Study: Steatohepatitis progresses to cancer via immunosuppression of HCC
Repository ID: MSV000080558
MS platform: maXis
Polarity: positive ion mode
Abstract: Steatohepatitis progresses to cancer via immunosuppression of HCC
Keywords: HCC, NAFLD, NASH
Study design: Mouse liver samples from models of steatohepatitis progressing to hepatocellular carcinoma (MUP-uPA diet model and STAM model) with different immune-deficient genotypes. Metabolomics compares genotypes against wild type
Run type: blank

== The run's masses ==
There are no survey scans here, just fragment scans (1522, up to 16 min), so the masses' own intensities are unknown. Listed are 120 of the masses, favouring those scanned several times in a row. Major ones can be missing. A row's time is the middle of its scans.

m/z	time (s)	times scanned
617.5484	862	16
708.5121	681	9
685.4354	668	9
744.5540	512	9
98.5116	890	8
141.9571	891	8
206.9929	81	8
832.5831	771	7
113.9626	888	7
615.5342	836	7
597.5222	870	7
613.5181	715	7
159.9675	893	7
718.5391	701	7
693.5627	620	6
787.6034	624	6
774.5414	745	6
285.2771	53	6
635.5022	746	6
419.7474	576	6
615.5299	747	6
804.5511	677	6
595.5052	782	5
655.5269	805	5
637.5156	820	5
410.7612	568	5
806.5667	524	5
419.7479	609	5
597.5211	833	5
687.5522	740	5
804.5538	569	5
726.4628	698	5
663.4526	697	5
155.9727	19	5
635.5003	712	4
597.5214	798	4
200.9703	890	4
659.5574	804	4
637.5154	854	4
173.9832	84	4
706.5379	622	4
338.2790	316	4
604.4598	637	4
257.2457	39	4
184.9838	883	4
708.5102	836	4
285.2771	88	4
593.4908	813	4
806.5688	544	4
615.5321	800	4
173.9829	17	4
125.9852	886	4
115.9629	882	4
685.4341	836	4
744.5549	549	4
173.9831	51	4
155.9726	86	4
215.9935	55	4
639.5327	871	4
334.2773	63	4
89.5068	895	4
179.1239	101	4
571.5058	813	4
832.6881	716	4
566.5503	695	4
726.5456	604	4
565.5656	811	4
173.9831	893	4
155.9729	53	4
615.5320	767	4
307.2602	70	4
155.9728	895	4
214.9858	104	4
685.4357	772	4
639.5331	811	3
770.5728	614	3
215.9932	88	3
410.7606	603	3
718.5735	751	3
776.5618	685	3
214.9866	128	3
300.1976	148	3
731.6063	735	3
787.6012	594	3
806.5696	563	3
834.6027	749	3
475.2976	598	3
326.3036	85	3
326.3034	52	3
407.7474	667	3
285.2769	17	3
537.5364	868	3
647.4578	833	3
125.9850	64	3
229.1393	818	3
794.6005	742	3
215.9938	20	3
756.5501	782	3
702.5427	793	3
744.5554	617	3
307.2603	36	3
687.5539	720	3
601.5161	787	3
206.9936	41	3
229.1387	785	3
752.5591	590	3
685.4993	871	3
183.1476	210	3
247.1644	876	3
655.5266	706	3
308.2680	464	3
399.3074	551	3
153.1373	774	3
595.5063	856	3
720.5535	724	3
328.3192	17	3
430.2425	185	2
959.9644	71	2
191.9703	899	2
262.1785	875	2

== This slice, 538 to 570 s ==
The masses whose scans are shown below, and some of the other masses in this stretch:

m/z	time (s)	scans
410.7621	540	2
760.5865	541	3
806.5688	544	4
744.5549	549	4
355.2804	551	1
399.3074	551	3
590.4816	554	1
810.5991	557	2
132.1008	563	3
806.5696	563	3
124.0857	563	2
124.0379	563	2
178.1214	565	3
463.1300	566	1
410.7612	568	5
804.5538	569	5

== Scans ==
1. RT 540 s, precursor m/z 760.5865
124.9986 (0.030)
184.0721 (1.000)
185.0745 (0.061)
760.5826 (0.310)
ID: Fragments are those of a phosphatidylcholine. Mass fits PC 34:1, C42H82NO8P, as [M+H]+.

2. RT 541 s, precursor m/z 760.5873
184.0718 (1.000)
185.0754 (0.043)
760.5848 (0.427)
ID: Level 3: PC 34:1 | C42H82NO8P | [M+H]+.

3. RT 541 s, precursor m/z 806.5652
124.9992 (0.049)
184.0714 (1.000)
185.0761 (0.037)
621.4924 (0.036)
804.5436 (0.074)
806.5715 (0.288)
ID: Ion C46H81NO8P+, likely [M+H]+ of C46H80NO8P; structure open. Class: Glycerophospholipids.

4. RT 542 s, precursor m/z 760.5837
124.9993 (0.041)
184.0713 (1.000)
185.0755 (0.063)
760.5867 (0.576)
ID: Fragments: 184.0713 C5H15NO4P+, 124.9993 C2H6O4P+. PC 34:1, C42H82NO8P, [M+H]+; phosphatidylcholine by its class-specific fragments.

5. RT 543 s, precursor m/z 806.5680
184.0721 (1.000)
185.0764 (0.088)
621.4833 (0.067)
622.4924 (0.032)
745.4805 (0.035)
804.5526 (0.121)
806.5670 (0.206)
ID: Ion C46H81NO8P+, likely [M+H]+ of C46H80NO8P; structure open.

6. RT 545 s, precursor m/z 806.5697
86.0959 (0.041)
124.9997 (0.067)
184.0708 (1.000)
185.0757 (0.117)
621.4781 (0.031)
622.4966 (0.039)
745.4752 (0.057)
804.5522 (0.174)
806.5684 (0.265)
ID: Level 3: PC 38:6 | C46H80NO8P | [M+H]+.

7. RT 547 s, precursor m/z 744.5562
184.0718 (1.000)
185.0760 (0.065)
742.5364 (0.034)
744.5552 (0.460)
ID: Ion formula C41H79NO8P+; adduct and structure open.

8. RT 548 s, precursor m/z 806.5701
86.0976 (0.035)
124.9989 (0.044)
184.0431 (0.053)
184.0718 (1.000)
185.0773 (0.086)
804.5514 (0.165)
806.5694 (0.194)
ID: Ion C46H81NO8P+, likely [M+H]+ of C46H80NO8P; structure open.

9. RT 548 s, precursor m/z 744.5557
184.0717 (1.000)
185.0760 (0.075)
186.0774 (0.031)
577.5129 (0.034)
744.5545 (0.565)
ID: Ion formula C41H79NO8P+; adduct and structure open.

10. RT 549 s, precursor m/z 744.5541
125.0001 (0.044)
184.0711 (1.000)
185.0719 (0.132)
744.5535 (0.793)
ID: Ion formula C41H79NO8P+; adduct and structure open.

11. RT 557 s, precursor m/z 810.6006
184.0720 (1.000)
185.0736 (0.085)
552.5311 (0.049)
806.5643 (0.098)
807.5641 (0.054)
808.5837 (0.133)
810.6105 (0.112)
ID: Level 3: PC 38:4 | C46H84NO8P | [M+H]+.

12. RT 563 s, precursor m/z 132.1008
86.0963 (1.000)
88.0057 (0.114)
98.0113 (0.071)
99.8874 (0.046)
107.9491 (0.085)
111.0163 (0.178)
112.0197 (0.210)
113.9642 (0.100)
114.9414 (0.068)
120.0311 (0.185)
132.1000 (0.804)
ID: Neutral losses: CH2O2 to 86.0963. Low-mass fragments fit 86.0963 C5H12N+. Formula: undetermined. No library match.

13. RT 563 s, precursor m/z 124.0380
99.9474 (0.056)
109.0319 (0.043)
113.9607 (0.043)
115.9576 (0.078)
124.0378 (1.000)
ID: Ion formula C6H6NO2+; adduct and structure open. A better scan would help confirm this.

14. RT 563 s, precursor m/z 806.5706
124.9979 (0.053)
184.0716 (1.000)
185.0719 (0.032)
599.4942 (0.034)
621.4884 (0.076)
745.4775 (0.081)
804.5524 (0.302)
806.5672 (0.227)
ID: Level 3: PC 38:6 | C46H80NO8P | [M+H]+.

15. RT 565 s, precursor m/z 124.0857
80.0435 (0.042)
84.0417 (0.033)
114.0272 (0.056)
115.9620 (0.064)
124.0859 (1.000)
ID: Ion formula probably C6H10N3+. A better scan would help confirm this.

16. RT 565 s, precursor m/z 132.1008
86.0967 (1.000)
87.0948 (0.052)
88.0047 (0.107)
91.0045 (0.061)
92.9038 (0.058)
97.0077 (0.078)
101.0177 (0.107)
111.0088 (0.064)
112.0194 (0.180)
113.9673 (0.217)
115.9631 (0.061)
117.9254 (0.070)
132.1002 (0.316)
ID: Ion C6H14NO2+, likely [M+H]+ of C6H13NO2; structure open.
Structure candidates for C6H13NO2 [M+H]+, most likely first:
- Leucine, CC(C)CC(N)C(=O)O 0.25
- something else 0.75

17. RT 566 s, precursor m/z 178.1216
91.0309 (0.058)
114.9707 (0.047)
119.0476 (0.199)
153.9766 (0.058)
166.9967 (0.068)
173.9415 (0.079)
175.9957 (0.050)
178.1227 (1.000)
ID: Neutral losses: C3H9N to 119.0476. Ion formula C11H16NO+; adduct and structure open. A better scan would help confirm this.

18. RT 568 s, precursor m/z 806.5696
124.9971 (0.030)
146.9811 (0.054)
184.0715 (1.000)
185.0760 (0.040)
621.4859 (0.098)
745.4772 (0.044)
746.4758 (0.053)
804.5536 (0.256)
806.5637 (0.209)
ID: Ion C46H81NO8P+, likely [M+H]+ of C46H80NO8P; structure open.

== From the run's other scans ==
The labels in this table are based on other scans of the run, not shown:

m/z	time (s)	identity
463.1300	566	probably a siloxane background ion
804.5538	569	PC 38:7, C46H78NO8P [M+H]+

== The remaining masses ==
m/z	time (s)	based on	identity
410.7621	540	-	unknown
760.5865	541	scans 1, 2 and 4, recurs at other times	PC 34:1, C42H82NO8P [M+H]+ (perhaps background, or a peak's tail)
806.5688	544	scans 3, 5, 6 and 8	PC 38:6, C46H80NO8P [M+H]+
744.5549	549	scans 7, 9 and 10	C41H79NO8P+
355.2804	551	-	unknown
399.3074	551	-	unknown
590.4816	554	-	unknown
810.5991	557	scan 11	PC 38:4, C46H84NO8P [M+H]+
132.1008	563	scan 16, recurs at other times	probably C6H13NO2 [M+H]+ (perhaps background, or a peak's tail)
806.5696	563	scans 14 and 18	PC 38:6, C46H80NO8P [M+H]+
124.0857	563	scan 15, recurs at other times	tentatively C6H10N3+ (perhaps background, or a peak's tail)
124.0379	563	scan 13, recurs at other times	probably C6H6NO2+ (perhaps background, or a peak's tail)
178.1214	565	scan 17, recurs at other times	probably C11H16NO+ (perhaps background, or a peak's tail)
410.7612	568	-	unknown